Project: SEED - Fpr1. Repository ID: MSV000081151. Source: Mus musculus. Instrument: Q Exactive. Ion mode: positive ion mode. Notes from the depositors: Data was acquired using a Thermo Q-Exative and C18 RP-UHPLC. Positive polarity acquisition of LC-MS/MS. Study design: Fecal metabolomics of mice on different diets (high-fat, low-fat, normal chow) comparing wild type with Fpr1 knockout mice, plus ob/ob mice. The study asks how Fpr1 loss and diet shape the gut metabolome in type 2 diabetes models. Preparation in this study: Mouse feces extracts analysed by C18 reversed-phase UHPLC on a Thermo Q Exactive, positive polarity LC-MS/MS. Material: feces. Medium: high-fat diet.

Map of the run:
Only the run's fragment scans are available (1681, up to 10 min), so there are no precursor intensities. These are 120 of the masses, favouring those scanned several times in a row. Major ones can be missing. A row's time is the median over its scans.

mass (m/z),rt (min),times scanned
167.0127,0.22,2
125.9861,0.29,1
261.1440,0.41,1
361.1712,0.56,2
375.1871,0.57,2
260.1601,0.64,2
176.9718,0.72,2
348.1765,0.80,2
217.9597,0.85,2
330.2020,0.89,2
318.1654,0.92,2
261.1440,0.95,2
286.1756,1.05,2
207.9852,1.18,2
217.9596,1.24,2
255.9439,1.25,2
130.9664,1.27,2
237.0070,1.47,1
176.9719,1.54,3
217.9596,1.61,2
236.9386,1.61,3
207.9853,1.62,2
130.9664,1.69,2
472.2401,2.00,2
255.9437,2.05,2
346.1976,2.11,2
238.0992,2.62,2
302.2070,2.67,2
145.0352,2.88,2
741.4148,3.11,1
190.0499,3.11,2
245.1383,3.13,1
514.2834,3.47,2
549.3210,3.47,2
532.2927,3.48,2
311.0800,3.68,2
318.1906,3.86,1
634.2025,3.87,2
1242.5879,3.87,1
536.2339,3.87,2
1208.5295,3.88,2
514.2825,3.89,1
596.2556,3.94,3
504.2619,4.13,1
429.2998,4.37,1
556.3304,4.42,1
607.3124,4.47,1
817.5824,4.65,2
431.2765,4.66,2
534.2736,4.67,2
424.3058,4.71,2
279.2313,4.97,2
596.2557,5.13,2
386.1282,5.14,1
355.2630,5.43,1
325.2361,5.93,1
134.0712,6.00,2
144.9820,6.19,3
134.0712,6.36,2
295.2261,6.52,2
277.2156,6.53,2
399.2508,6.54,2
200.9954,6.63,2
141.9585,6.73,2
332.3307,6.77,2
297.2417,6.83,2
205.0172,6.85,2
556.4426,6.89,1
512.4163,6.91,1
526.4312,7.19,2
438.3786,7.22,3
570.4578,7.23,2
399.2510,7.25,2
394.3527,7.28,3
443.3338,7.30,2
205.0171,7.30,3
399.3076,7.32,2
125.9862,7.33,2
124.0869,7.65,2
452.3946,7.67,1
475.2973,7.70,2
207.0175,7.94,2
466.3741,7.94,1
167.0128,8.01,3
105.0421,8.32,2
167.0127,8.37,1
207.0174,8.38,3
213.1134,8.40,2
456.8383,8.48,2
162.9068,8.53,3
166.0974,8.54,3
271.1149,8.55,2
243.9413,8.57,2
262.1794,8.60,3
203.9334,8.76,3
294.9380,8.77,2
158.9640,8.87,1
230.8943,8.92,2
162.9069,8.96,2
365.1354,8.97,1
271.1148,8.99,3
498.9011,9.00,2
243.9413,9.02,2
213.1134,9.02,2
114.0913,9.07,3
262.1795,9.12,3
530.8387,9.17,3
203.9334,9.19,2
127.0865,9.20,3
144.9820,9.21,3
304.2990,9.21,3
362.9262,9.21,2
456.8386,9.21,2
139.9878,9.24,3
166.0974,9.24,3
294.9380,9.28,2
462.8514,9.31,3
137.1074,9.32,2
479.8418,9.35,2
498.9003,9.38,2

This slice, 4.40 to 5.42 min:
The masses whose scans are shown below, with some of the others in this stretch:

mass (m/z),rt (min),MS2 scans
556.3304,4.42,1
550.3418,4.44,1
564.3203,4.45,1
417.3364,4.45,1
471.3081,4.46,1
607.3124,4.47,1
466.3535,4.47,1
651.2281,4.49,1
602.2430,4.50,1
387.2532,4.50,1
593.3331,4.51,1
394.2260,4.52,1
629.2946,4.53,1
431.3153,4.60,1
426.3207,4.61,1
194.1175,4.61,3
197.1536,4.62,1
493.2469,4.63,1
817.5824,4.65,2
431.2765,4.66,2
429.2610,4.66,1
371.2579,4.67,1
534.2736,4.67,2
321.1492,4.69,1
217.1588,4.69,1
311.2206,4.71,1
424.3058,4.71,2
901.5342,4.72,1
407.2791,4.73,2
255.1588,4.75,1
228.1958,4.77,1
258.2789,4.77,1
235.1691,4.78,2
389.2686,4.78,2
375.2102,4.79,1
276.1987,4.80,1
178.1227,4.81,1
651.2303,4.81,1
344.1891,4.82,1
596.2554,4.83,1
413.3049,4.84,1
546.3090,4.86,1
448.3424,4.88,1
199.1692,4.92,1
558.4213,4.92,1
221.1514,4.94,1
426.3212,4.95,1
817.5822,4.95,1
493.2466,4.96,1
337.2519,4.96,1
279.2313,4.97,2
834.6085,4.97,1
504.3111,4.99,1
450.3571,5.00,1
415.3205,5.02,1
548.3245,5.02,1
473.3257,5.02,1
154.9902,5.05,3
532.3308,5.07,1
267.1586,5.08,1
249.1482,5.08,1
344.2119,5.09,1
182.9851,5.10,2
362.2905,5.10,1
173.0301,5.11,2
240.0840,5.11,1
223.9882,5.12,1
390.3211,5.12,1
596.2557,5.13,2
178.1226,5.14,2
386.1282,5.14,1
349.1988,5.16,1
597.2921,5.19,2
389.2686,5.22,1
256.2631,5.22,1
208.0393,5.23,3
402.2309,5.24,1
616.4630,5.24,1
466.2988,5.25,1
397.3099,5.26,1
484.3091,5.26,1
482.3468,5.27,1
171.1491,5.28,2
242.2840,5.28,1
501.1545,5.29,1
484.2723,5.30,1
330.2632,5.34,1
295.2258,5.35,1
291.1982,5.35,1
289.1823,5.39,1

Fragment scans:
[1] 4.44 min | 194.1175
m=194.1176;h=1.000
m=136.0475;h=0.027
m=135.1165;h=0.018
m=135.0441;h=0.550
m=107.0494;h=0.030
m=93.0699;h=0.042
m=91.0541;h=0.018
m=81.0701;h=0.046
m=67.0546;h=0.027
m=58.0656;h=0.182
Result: The ion is C11H16NO2+.
Assigned peaks:
- m/z 194.1176 C11H16NO2+ (precursor)
- m/z 135.0441 C8H7O2+ loss of C3H9N
- m/z 107.0494 C7H7O+ loss of C4H9NO
- m/z 93.0699 C7H9+ loss of C4H7NO2
- m/z 81.0701 C6H9+ loss of C5H7NO2
- m/z 67.0546 C5H7+ loss of C6H9NO2
- m/z 58.0656 C3H8N+ loss of C8H8O2

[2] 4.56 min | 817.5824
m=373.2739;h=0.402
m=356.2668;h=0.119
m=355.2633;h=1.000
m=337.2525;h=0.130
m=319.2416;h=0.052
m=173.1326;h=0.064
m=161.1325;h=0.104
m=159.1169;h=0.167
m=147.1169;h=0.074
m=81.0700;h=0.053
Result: The ion is C48H81O10+. Class: Steroids and steroid derivatives.
Assigned peaks:
- m/z 373.2739 C24H37O3+
- m/z 355.2633 C24H35O2+
- m/z 337.2525 C24H33O+
- m/z 319.2416 C24H31+
- m/z 173.1326 C13H17+
- m/z 161.1325 C12H17+
- m/z 159.1169 C12H15+
- m/z 147.1169 C11H15+
- m/z 81.0700 C6H9+

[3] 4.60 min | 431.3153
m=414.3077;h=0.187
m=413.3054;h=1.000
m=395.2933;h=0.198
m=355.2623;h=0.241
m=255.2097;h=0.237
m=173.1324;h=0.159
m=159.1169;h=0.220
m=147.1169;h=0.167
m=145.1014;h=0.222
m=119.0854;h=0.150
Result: The ion is C27H43O4+. Class: Steroids and steroid derivatives.
Assigned peaks:
- m/z 413.3054 C27H41O3+ loss of H2O
- m/z 395.2933 C27H39O2+ loss of 2 H2O
- m/z 355.2623 C24H35O2+ loss of C3H8O2
- m/z 173.1324 C13H17+
- m/z 159.1169 C12H15+
- m/z 147.1169 C11H15+
- m/z 145.1014 C11H13+
- m/z 119.0854 C9H11+

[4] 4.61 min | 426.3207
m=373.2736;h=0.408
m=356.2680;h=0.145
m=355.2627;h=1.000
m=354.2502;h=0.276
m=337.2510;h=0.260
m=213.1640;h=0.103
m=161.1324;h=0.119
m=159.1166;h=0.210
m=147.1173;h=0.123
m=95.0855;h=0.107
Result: [M+NH4]+ of C24H40O5, probably Muricholic acid, CC(CCC(=O)O)C1CCC2C3C(O)C(O)C4CC(O)CCC4(C)C3CCC12C.
Assigned peaks:
- m/z 373.2736 C24H37O3+ loss of 2 H2O + NH3
- m/z 355.2627 C24H35O2+
- m/z 213.1640 C16H21+
- m/z 161.1324 C12H17+
- m/z 159.1166 C12H15+
- m/z 147.1173 C11H15+
- m/z 95.0855 C7H11+
Chance of each structure for C24H40O5 [M+NH4]+:
- Muricholic acid, CC(CCC(=O)O)C1CCC2C3C(O)C(O)C4CC(O)CCC4(C)C3CCC12C 0.71
- CC(CCC(=O)O)C1CCC2C3C(O)CC4CC(O)CCC4(C)C3C(O)CC12C 0.05
- none of these 0.24

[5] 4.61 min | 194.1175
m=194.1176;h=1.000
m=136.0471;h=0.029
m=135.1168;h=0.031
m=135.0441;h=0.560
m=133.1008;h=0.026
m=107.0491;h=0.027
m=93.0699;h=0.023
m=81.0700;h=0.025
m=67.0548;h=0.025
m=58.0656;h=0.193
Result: The ion is C11H16NO2+.
Assigned peaks:
- m/z 194.1176 C11H16NO2+ (precursor)
- m/z 135.1168 C10H15+ loss of CHNO2
- m/z 135.0441 C8H7O2+ loss of C3H9N
- m/z 133.1008 C10H13+ loss of CH3NO2
- m/z 107.0491 C7H7O+ loss of C4H9NO
- m/z 93.0699 C7H9+ loss of C4H7NO2
- m/z 81.0700 C6H9+ loss of C5H7NO2
- m/z 67.0548 C5H7+ loss of C6H9NO2
- m/z 58.0656 C3H8N+ loss of C8H8O2

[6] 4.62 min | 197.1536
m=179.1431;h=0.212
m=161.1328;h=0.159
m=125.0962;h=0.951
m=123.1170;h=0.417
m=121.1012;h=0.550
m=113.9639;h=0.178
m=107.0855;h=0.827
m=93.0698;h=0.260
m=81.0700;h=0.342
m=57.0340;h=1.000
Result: The ion is C12H21O2+.
Assigned peaks:
- m/z 179.1431 C12H19O+ loss of H2O
- m/z 161.1328 C12H17+ loss of 2 H2O
- m/z 125.0962 C8H13O+ loss of C4H8O
- m/z 123.1170 C9H15+ loss of C3H6O2
- m/z 121.1012 C9H13+ loss of C3H8O2
- m/z 107.0855 C8H11+ loss of C4H10O2
- m/z 93.0698 C7H9+ loss of C5H12O2
- m/z 81.0700 C6H9+ loss of C6H12O2
- m/z 57.0340 C3H5O+ loss of C9H16O

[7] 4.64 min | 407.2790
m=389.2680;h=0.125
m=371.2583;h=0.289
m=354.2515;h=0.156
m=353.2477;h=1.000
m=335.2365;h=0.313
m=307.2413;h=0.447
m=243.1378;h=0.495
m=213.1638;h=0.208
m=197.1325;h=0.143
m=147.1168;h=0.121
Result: Neutral formula C24H38O5 ([M+H]+); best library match 3-alpha-7-beta-12-keto, SMILES CC(CCC(=O)O)C1CCC2C3C(O)CC4CC(O)CCC4(C)C3CC(=O)C12C.
Assigned peaks:
- m/z 389.2680 C24H37O4+ loss of H2O
- m/z 371.2583 C24H35O3+ loss of 2 H2O
- m/z 353.2477 C24H33O2+ loss of 3 H2O
- m/z 335.2365 C24H31O+
- m/z 307.2413 C23H31+
- m/z 213.1638 C16H21+ loss of C8H18O5
- m/z 197.1325 C15H17+
- m/z 147.1168 C11H15+

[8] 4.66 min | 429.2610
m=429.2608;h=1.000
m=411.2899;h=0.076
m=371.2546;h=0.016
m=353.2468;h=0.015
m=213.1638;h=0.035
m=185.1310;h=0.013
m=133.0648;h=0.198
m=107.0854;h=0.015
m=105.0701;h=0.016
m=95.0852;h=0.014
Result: Elutes with scan 7, and the two masses fit one molecule, C24H38O5, as [M+H]+ there and [M+Na]+ here. That would make the ion C24H38NaO5+.
Assigned peaks:
- m/z 429.2608 C24H38NaO5+ (precursor)
- m/z 371.2546 C22H36NaO3+ loss of C2H2O2
- m/z 353.2468 C24H33O2+
- m/z 213.1638 C16H21+
- m/z 133.0648 C9H9O+
- m/z 107.0854 C8H11+
- m/z 105.0701 C8H9+
- m/z 95.0852 C7H11+
Chance of each structure for C24H38O5 [M+Na]+:
- 3-Dehydrocholic acid, CC(CCC(=O)O)C1CCC2C3C(O)CC4CC(=O)CCC4(C)C3CC(O)C12C 0.25
- 3alpha,6beta,7beta-Trihydroxy-5beta-chol-22-en-24-oic Acid, CC(C=CC(=O)O)C1CCC2C3C(O)C(O)C4CC(O)CCC4(C)C3CCC12C 0.06
- CC1CCC(=O)OC2CC3C4C(O)CC5CC(O)CCC5(C)C4CC(O)C3(C)C12 0.03
- none of these 0.66

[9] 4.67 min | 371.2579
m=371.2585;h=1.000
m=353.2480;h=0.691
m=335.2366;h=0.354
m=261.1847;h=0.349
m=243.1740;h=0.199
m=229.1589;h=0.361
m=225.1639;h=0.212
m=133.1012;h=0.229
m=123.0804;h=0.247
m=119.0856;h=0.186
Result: Elutes with scan 7, and together they fit one molecule, C24H38O5, as [M+H]+ there and [M+H-2H2O]+ here. So this ion is probably C24H35O3+.
Assigned peaks:
- m/z 371.2585 C24H35O3+ (precursor)
- m/z 353.2480 C24H33O2+ loss of H2O
- m/z 335.2366 C24H31O+ loss of 2 H2O
- m/z 261.1847 C17H25O2+ loss of C7H10O
- m/z 243.1740 C17H23O+ loss of C7H12O2
- m/z 229.1589 C16H21O+ loss of C8H14O2
- m/z 225.1639 C17H21+ loss of C7H14O3
- m/z 133.1012 C10H13+
- m/z 123.0804 C8H11O+
- m/z 119.0856 C9H11+

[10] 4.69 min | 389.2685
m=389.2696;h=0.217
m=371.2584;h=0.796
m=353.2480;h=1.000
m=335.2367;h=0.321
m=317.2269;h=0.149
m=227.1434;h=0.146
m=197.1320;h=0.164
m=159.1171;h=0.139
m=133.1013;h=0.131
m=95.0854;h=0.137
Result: Neutral formula C24H40O6 ([M+H-2H2O]+); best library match 3alpha,6beta,7beta,12alpha-Tetrahydroxy-5beta-cholan-24-oic Acid, SMILES CC(CCC(=O)O)C1CCC2C3C(O)C(O)C4CC(O)CCC4(C)C3CC(O)C12C.
Assigned peaks:
- m/z 389.2696 C24H37O4+ (precursor)
- m/z 371.2584 C24H35O3+ loss of H2O
- m/z 353.2480 C24H33O2+ loss of 2 H2O
- m/z 335.2367 C24H31O+ loss of 3 H2O
- m/z 317.2269 C24H29+
- m/z 227.1434 C16H19O+ loss of C8H18O3
- m/z 197.1320 C15H17+ loss of C9H20O4
- m/z 159.1171 C12H15+
- m/z 133.1013 C10H13+
- m/z 95.0854 C7H11+

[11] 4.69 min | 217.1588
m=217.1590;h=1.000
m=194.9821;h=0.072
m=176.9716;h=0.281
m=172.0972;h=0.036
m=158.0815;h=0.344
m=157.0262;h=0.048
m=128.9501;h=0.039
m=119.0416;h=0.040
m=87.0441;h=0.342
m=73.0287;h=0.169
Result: The ion is C15H21O+. Another ion of the same compound would help confirm this.

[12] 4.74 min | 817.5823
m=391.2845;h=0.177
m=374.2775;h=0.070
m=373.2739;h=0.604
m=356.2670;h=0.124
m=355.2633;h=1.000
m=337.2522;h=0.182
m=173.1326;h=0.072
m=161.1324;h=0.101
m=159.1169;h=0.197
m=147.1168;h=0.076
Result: Appears at about the same time as scan 4, and together they fit one molecule, C24H40O5, as [M+NH4]+ there and [2M+H]+ here. That would make the ion C48H81O10+.
Assigned peaks:
- m/z 391.2845 C24H39O4+
- m/z 373.2739 C24H37O3+
- m/z 355.2633 C24H35O2+
- m/z 337.2522 C24H33O+
- m/z 173.1326 C13H17+
- m/z 161.1324 C12H17+
- m/z 159.1169 C12H15+
- m/z 147.1168 C11H15+

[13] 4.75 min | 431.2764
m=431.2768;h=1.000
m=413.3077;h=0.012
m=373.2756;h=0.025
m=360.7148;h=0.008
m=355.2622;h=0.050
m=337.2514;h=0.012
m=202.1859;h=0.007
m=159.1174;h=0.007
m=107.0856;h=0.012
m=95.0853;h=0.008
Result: Appears at about the same time as scan 4, and the two masses fit one molecule, C24H40O5, as [M+NH4]+ there and [M+Na]+ here. That would make the ion C24H40NaO5+.
Assigned peaks:
- m/z 431.2768 C24H40NaO5+ (precursor)
- m/z 159.1174 C12H15+
- m/z 107.0856 C8H11+
- m/z 95.0853 C7H11+

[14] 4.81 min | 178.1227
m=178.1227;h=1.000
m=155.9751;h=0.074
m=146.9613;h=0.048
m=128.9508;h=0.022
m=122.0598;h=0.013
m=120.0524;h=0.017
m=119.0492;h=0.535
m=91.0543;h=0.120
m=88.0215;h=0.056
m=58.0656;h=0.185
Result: The ion is C11H16NO+.
Assigned peaks:
- m/z 178.1227 C11H16NO+ (precursor)
- m/z 119.0492 C8H7O+ loss of C3H9N
- m/z 91.0543 C7H7+ loss of C4H9NO
- m/z 58.0656 C3H8N+ loss of C8H8O
Chance of each structure for C11H16NO [M]+:
- (3-formylphenyl)methyl-trimethylazanium, C[N+](C)(C)Cc1cccc(C=O)c1 0.34
- (2-formylphenyl)methyl-trimethylazanium, C[N+](C)(C)Cc1ccccc1C=O 0.27
- trimethyl(phenacyl)azanium, C[N+](C)(C)CC(=O)c1ccccc1 0.16
- (4-formylphenyl)methyl-trimethylazanium, C[N+](C)(C)Cc1ccc(C=O)cc1 0.04
- none of these 0.19

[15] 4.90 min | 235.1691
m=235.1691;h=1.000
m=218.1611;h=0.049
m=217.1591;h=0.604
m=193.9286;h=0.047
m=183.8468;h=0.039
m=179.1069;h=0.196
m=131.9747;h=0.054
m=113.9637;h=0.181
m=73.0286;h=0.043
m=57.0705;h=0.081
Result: C15H23O2+; most likely C15H22O2 as [M+H]+. No structure assigned.
Assigned peaks:
- m/z 235.1691 C15H23O2+ (precursor)
- m/z 217.1591 C15H21O+ loss of H2O
- m/z 179.1069 C11H15O2+ loss of C4H8
- m/z 73.0286 C3H5O2+ loss of C12H18
- m/z 57.0705 C4H9+ loss of C11H14O2
Chance of each structure for C15H22O2 [M+H]+:
- 3,5-Di-tert-butylbenzoic acid, CC(C)(C)c1cc(C(=O)O)cc(C(C)(C)C)c1 0.08
- 3,5-Di-tert-butylsalicylaldehyde, CC(C)(C)c1cc(C=O)c(O)c(C(C)(C)C)c1 0.03
- none of these 0.89

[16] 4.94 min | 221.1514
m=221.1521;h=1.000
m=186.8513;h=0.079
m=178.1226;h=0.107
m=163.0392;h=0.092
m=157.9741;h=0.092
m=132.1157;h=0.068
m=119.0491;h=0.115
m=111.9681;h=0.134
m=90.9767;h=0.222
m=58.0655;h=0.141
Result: The ion is C12H22NaO2+. Another ion of the same compound would help confirm this.

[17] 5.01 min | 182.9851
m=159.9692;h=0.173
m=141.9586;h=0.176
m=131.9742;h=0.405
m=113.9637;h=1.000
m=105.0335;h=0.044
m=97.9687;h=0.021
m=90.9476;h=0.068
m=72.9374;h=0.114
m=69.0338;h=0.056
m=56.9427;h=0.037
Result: Likely inorganic or metal-containing ion.

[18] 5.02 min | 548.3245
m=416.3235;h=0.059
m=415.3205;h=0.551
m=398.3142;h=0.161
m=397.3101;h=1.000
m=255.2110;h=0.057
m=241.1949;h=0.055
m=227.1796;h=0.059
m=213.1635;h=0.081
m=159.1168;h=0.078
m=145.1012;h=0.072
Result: C27H50NO8S+; most likely C27H46O8S as [M+NH4]+. No structure assigned.

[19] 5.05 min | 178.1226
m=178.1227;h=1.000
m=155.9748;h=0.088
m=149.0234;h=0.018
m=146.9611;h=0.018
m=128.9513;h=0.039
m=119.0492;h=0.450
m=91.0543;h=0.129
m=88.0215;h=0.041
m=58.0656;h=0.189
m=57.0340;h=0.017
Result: The ion is C11H16NO+.
Assigned peaks:
- m/z 178.1227 C11H16NO+ (precursor)
- m/z 119.0492 C8H7O+ loss of C3H9N
- m/z 91.0543 C7H7+ loss of C4H9NO
- m/z 58.0656 C3H8N+ loss of C8H8O
Chance of each structure for C11H16NO [M]+:
- (3-formylphenyl)methyl-trimethylazanium, C[N+](C)(C)Cc1cccc(C=O)c1 0.34
- (2-formylphenyl)methyl-trimethylazanium, C[N+](C)(C)Cc1ccccc1C=O 0.27
- trimethyl(phenacyl)azanium, C[N+](C)(C)CC(=O)c1ccccc1 0.16
- (4-formylphenyl)methyl-trimethylazanium, C[N+](C)(C)Cc1ccc(C=O)cc1 0.04
- none of these 0.19

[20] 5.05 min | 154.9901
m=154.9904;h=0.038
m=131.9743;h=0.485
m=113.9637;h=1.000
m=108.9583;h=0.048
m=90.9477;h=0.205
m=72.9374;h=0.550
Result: Likely inorganic or metal-containing ion.

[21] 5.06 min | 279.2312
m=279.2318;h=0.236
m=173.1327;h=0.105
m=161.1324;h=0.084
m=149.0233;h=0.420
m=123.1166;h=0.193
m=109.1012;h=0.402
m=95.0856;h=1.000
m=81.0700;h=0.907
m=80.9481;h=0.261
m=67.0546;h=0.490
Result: The ion is C18H31O2+. Class: Fatty Acyls.
Assigned peaks:
- m/z 279.2318 C18H31O2+ (precursor)
- m/z 161.1324 C12H17+ loss of C6H14O2
- m/z 123.1166 C9H15+ loss of C9H16O2
- m/z 109.1012 C8H13+ loss of C10H18O2
- m/z 95.0856 C7H11+ loss of C11H20O2
- m/z 81.0700 C6H9+ loss of C12H22O2
- m/z 67.0546 C5H7+

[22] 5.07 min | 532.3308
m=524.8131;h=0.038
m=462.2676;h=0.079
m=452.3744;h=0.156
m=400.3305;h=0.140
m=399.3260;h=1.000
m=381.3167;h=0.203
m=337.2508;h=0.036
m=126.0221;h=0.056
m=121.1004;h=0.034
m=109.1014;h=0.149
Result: The ion is C27H50NO7S+. A better scan would help confirm this.

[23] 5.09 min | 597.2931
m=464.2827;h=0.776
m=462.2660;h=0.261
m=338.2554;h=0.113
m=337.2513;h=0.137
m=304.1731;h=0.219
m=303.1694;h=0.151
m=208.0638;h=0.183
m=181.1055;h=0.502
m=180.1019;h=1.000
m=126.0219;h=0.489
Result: Tentative composition C36H41N2O6+. This spectrum alone may not be enough to confirm it.
Assigned peaks:
- m/z 464.2827 C32H36N2O+•
- m/z 462.2660 C32H34N2O+•
- m/z 337.2513 C24H33O+
- m/z 303.1694 C17H23N2O3+
- m/z 208.0638 C13H8N2O+•
- m/z 180.1019 C10H14NO2+

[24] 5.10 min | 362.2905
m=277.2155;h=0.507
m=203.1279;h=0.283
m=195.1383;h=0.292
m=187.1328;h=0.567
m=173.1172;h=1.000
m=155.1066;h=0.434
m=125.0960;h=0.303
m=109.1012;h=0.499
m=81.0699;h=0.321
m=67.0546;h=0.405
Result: C19H40NO5+; most likely C19H36O5 as [M+NH4]+. No structure assigned.
Assigned peaks:
- m/z 277.2155 C18H29O2+
- m/z 203.1279 C10H19O4+ loss of C9H21NO
- m/z 195.1383 C12H19O2+
- m/z 187.1328 C10H19O3+ loss of C9H21NO2
- m/z 173.1172 C9H17O3+ loss of C10H23NO2
- m/z 155.1066 C9H15O2+
- m/z 125.0960 C8H13O+
- m/z 109.1012 C8H13+
- m/z 81.0699 C6H9+
- m/z 67.0546 C5H7+

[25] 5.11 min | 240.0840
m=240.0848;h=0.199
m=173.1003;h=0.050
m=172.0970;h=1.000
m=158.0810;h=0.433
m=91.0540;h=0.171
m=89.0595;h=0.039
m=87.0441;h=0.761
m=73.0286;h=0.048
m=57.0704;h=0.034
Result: Tentative composition C9H15NNaO5+. Another ion of the same compound would help confirm this.
Assigned peaks:
- m/z 240.0848 C9H15NNaO5+ (precursor)
- m/z 172.0970 C8H14NO3+ loss of CHNaO2
- m/z 158.0810 C7H12NO3+ loss of C2H3NaO2
- m/z 91.0540 C7H7+
- m/z 87.0441 C4H7O2+ loss of C5H8NNaO3
- m/z 73.0286 C3H5O2+ loss of C6H10NNaO3

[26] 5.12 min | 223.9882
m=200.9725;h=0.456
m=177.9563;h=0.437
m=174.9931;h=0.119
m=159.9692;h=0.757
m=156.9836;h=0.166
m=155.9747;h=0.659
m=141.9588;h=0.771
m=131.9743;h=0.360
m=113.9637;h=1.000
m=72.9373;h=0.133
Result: Likely inorganic or metal-containing ion.

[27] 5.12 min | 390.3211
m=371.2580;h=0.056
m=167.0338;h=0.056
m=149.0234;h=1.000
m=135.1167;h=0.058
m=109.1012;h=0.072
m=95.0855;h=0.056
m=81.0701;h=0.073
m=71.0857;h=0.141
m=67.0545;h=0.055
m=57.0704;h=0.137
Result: The ion is C21H44NO5+. A better scan would help confirm this.

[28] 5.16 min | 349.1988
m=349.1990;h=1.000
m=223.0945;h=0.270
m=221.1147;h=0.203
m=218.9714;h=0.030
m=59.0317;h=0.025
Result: Tentative composition C18H30NaO5+.
Assigned peaks:
- m/z 349.1990 C18H30NaO5+ (precursor)
- m/z 223.0945 C10H16NaO4+ loss of C8H14O
- m/z 221.1147 C11H18NaO3+ loss of C7H12O2

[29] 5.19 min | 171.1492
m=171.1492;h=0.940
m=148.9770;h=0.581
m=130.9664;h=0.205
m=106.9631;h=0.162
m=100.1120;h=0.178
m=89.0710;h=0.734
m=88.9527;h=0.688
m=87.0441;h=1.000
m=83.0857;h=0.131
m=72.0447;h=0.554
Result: C9H19N2O+; most likely C9H18N2O as [M+H]+. No structure assigned. Some main peaks are unassigned, so the spectrum may be mixed.

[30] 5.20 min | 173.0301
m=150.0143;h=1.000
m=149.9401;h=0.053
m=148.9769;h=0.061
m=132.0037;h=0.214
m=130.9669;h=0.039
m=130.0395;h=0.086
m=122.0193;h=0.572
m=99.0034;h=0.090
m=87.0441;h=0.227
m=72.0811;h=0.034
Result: Formula: undetermined. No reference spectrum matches.

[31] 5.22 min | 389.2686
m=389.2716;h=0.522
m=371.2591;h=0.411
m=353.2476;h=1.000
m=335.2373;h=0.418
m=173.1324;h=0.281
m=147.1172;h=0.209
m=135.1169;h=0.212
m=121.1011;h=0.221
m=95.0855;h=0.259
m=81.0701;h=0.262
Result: [M+H]+ of C24H36O4; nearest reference CC(CCC(=O)O)C1CCC2C3C(=O)CC4CC(=O)CCC4(C)C3CCC12C, or a close isomer. Alternative with the same formula: CC(CCC(=O)O)C1CCC2C3CC(=O)C4CC(=O)CCC4(C)C3CCC12C.
Assigned peaks:
- m/z 389.2716 C24H37O4+ (precursor)
- m/z 371.2591 C24H35O3+ loss of H2O
- m/z 353.2476 C24H33O2+ loss of 2 H2O
- m/z 335.2373 C24H31O+ loss of 3 H2O
- m/z 173.1324 C13H17+
- m/z 147.1172 C11H15+
- m/z 135.1169 C10H15+
- m/z 121.1011 C9H13+
- m/z 95.0855 C7H11+
- m/z 81.0701 C6H9+

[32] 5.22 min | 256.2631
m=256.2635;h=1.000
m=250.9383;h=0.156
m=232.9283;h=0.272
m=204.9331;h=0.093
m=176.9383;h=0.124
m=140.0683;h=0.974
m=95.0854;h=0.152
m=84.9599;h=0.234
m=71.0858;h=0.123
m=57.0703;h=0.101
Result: Tentative composition C16H34NO+. Another ion of the same compound would help confirm this. Some main peaks are unassigned, so the spectrum may be mixed.

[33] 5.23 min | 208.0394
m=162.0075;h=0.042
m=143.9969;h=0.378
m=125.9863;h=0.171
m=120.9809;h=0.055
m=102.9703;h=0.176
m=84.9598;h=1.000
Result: Reads as calcium adduct ion (CaC7H10N3O2+).

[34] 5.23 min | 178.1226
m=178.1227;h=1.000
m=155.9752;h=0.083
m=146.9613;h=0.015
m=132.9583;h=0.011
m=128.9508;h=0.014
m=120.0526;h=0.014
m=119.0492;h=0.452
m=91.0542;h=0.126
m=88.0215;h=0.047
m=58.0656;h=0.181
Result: The ion is C11H16NO+.
Assigned peaks:
- m/z 178.1227 C11H16NO+ (precursor)
- m/z 119.0492 C8H7O+ loss of C3H9N
- m/z 91.0542 C7H7+ loss of C4H9NO
- m/z 58.0656 C3H8N+ loss of C8H8O
Chance of each structure for C11H16NO [M]+:
- (3-formylphenyl)methyl-trimethylazanium, C[N+](C)(C)Cc1cccc(C=O)c1 0.34
- (2-formylphenyl)methyl-trimethylazanium, C[N+](C)(C)Cc1ccccc1C=O 0.27
- trimethyl(phenacyl)azanium, C[N+](C)(C)CC(=O)c1ccccc1 0.16
- (4-formylphenyl)methyl-trimethylazanium, C[N+](C)(C)Cc1ccc(C=O)cc1 0.04
- none of these 0.19

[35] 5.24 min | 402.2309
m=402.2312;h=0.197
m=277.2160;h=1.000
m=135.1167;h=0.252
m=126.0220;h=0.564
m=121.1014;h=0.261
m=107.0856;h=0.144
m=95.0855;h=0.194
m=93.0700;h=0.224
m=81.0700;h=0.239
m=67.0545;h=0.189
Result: Tentatively the lipid FA 18:3;O amide of taurine (C20H35NO5S, [M+H]+).
Assigned peaks:
- m/z 402.2312 C20H36NO5S+ (precursor)
- m/z 277.2160 C18H29O2+ loss of C2H7NO3S
- m/z 135.1167 C10H15+
- m/z 126.0220 C2H8NO3S+
- m/z 121.1014 C9H13+
- m/z 107.0856 C8H11+
- m/z 95.0855 C7H11+
- m/z 93.0700 C7H9+
- m/z 81.0700 C6H9+
- m/z 67.0545 C5H7+

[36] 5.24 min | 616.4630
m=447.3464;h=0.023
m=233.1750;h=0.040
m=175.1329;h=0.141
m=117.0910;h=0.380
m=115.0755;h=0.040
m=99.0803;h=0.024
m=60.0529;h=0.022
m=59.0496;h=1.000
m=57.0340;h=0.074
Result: [M+NH4]+ of C30H62O11, probably PPG (10), CC(O)COC(C)COC(C)COC(C)COC(C)COC(C)COC(C)COC(C)COC(C)COC(C)CO.
Assigned peaks:
- m/z 233.1750 C12H25O4+
- m/z 175.1329 C9H19O3+
- m/z 117.0910 C6H13O2+
- m/z 115.0755 C6H11O2+
- m/z 59.0496 C3H7O+
- m/z 57.0340 C3H5O+
Chance of each structure for C30H62O11 [M+NH4]+:
- PPG (10), CC(O)COC(C)COC(C)COC(C)COC(C)COC(C)COC(C)COC(C)COC(C)COC(C)CO 0.81
- CC(O)COC(C)COC(C)COC(C)COC(C)COCC(C)OCC(C)OCC(C)OCC(C)OCC(C)O 0.06
- none of these 0.13

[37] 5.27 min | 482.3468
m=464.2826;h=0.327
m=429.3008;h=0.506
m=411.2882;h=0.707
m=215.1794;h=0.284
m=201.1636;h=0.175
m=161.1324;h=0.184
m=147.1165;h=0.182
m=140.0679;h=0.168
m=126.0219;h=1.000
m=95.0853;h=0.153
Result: Tentative composition C27H48NO6+.
Assigned peaks:
- m/z 429.3008 C27H41O4+ loss of 2 H2O + NH3
- m/z 411.2882 C27H39O3+
- m/z 215.1794 C16H23+
- m/z 201.1636 C15H21+
- m/z 161.1324 C12H17+
- m/z 147.1165 C11H15+
- m/z 95.0853 C7H11+

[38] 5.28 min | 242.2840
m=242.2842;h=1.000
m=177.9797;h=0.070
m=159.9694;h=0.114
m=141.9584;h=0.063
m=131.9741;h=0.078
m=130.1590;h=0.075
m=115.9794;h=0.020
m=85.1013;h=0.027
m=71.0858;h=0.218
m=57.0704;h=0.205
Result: The ion is C16H36N+.
Assigned peaks:
- m/z 242.2842 C16H36N+ (precursor)
- m/z 130.1590 C8H20N+ loss of C8H16
- m/z 85.1013 C6H13+ loss of C10H23N
- m/z 71.0858 C5H11+ loss of C11H25N
- m/z 57.0704 C4H9+ loss of C12H27N

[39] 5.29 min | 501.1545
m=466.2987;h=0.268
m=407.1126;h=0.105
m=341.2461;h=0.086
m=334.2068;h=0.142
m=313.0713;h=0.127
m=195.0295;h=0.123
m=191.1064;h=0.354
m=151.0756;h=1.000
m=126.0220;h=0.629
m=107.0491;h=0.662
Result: C29H25O8+; most likely C29H24O8 as [M+H]+. No structure assigned. A better scan would help confirm this.
Assigned peaks:
- m/z 407.1126 C23H19O7+ loss of C6H6O
- m/z 313.0713 C17H13O6+ loss of C12H12O2
- m/z 195.0295 C9H7O5+
- m/z 191.1064 C12H15O2+
- m/z 151.0756 C9H11O2+
- m/z 107.0491 C7H7O+
Chance of each structure for C29H24O8 [M+H]+:
- gericudranin D, O=C1c2c(O)c(Cc3ccc(O)cc3)c(O)c(Cc3ccc(O)cc3)c2OC(c2ccc(O)cc2)C1O 0.26
- none of these 0.74

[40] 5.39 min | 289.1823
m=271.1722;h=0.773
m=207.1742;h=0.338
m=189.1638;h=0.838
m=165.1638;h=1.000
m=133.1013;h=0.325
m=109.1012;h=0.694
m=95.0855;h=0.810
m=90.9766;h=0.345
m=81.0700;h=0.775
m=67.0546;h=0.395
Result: Mass differences fit H2O to 271.1722. By mass alone: 165.1638 C12H21+, 109.1012 C8H13+, 95.0855 C7H11+, 81.0700 C6H9+, 67.0546 C5H7+. Ranked ion formulas (unconfirmed): C15H29O3S+, score 0.42. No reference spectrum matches.

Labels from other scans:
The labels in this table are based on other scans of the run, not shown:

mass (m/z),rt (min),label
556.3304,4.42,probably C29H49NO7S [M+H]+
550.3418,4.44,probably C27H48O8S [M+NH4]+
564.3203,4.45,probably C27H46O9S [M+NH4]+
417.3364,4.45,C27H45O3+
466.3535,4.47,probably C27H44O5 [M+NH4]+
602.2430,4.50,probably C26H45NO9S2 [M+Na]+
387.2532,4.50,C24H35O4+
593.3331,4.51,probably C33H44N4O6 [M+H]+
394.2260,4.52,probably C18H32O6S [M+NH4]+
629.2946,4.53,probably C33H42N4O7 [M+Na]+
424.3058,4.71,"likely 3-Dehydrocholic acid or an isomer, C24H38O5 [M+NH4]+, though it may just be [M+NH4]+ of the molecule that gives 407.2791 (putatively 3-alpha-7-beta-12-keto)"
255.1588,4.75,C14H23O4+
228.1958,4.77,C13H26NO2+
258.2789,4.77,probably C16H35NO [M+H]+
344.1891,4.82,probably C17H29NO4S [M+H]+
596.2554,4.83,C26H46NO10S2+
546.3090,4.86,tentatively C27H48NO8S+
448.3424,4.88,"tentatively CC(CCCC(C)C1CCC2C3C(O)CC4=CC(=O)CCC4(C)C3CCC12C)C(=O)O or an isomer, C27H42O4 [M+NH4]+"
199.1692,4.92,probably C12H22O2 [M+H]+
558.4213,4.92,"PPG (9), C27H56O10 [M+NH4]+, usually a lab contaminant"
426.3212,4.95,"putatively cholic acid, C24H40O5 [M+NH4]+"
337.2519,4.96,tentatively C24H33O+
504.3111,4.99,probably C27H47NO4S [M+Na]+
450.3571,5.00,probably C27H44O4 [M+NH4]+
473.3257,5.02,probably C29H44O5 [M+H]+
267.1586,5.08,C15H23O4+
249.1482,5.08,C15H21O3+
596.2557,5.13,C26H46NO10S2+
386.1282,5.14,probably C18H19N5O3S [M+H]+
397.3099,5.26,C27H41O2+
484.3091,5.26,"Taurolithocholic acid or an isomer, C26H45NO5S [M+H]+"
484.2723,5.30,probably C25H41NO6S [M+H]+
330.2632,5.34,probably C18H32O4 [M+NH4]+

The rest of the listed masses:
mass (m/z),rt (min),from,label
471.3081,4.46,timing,probably [M+Na]+ of the molecule that gives 466.3535 (C27H44O5)
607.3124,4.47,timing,probably [M+H]+ of the molecule that gives 629.2946 (C33H42N4O7)
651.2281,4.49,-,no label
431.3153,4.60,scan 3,C27H43O4+
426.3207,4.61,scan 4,"likely Muricholic acid, C24H40O5 [M+NH4]+"
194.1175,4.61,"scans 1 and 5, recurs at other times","C11H16NO2+ (perhaps background, or a peak's tail)"
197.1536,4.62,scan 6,C12H21O2+
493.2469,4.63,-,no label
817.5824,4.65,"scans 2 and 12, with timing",probably [2M+H]+ of the molecule that gives 426.3207 (likely Muricholic acid)
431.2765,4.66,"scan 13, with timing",probably [M+Na]+ of the molecule that gives 426.3207 (likely Muricholic acid)
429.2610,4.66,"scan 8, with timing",probably [M+Na]+ of the molecule that gives 407.2791 (putatively 3-alpha-7-beta-12-keto)
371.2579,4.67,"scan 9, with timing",probably [M+H-2H2O]+ of the molecule that gives 407.2791 (putatively 3-alpha-7-beta-12-keto)
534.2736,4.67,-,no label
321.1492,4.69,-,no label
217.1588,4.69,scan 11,probably C15H21O+
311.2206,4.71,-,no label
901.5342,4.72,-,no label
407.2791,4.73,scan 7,"putatively 3-alpha-7-beta-12-keto, C24H38O5 [M+H]+"
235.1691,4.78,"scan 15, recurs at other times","probably C15H22O2 [M+H]+ (perhaps background, or a peak's tail)"
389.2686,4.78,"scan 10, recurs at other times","putatively 3alpha,6beta,7beta,12alpha-Tetrahydroxy-5beta-cholan-24-oic Acid, C24H40O6 [M+H-2H2O]+ (perhaps background, or a peak's tail)"
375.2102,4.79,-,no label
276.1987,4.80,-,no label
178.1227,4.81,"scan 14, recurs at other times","C11H16NO+ (perhaps background, or a peak's tail)"
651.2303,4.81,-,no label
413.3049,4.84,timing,probably [M+H-H2O]+ of the molecule that gives 448.3424 (C27H42O4)
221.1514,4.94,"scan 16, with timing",probably [M+Na]+ of the molecule that gives 199.1692 (C12H22O2)
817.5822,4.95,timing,probably [2M+H]+ of the molecule that gives 426.3212 (putatively cholic acid)
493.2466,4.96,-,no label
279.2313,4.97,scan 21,C18H31O2+
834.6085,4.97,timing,probably [2M+NH4]+ of the molecule that gives 426.3212 (putatively cholic acid)
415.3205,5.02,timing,probably [M+H-H2O]+ of the molecule that gives 450.3571 (C27H44O4)
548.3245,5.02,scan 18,probably C27H46O8S [M+NH4]+
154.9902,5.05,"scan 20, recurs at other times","probably an inorganic or metal-containing ion (perhaps background, or a peak's tail)"
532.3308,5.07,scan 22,probably C27H50NO7S+
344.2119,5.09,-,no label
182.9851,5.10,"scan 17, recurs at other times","probably an inorganic or metal-containing ion (perhaps background, or a peak's tail)"
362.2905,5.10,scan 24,probably C19H36O5 [M+NH4]+
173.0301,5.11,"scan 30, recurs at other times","no label (perhaps background, or a peak's tail)"
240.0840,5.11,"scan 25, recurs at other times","tentatively C9H15NNaO5+ (perhaps background, or a peak's tail)"
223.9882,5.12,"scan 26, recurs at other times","probably an inorganic or metal-containing ion (perhaps background, or a peak's tail)"
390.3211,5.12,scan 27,probably C21H44NO5+
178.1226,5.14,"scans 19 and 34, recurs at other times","C11H16NO+ (perhaps background, or a peak's tail)"
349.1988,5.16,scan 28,tentatively C18H30NaO5+
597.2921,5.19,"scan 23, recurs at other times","tentatively C36H41N2O6+ (perhaps background, or a peak's tail)"
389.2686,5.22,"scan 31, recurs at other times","tentatively CC(CCC(=O)O)C1CCC2C3C(=O)CC4CC(=O)CCC4(C)C3CCC12C or an isomer, C24H36O4 [M+H]+ (perhaps background, or a peak's tail)"
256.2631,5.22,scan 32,tentatively C16H34NO+ (the spectrum may be mixed)
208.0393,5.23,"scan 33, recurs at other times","probably a calcium adduct ion (perhaps background, or a peak's tail)"
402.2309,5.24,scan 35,"tentatively FA 18:3;O amide of taurine, C20H35NO5S [M+H]+"
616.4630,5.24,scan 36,"likely PPG (10), C30H62O11 [M+NH4]+, usually a lab contaminant"
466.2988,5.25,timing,probably [M+H-H2O]+ of the molecule that gives 484.3091 (Taurolithocholic acid or an isomer)
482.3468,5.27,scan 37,tentatively C27H48NO6+
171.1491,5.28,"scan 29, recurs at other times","probably C9H18N2O [M+H]+ (the spectrum may be mixed) (perhaps background, or a peak's tail)"
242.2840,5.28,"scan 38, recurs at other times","C16H36N+ (perhaps background, or a peak's tail)"
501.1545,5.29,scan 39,probably C29H24O8 [M+H]+
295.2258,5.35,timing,probably [M+H-H2O]+ of the molecule that gives 330.2632 (C18H32O4)
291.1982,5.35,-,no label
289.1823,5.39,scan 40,no label

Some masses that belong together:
- At 4.47 min, 2 masses probably come from one molecule, C27H44O5: 466.3535 [M+NH4]+ and 471.3081 [M+Na]+.
- At 4.53 min, 2 masses probably come from one molecule, C33H42N4O7: 629.2946 [M+Na]+ and 607.3124 [M+H]+.
- At 4.61 min, 3 masses probably come from one molecule, likely Muricholic acid (C24H40O5): 426.3207 [M+NH4]+, 431.2765 [M+Na]+ and 817.5824 [2M+H]+.
- At 4.73 min, 3 masses probably come from one molecule, putatively 3-alpha-7-beta-12-keto (C24H38O5): 407.2791 [M+H]+, 429.2610 [M+Na]+ and 371.2579 [M+H-2H2O]+.
- At 4.88 min, 2 masses probably come from one molecule, tentatively CC(CCCC(C)C1CCC2C3C(O)CC4=CC(=O)CCC4(C)C3CCC12C)C(=O)O or an isomer (C27H42O4): 448.3424 [M+NH4]+ and 413.3049 [M+H-H2O]+.
- At 4.92 min, 2 masses probably come from one molecule, C12H22O2: 199.1692 [M+H]+ and 221.1514 [M+Na]+.
- At 4.95 min, 3 masses probably come from one molecule, putatively cholic acid (C24H40O5): 426.3212 [M+NH4]+, 817.5822 [2M+H]+ and 834.6085 [2M+NH4]+.
- At 5.00 min, 2 masses probably come from one molecule, C27H44O4: 450.3571 [M+NH4]+ and 415.3205 [M+H-H2O]+.
- At 5.26 min, 2 masses probably come from one molecule, Taurolithocholic acid or an isomer (C26H45NO5S): 484.3091 [M+H]+ and 466.2988 [M+H-H2O]+.
- At 5.34 min, 2 masses probably come from one molecule, C18H32O4: 330.2632 [M+NH4]+ and 295.2258 [M+H-H2O]+.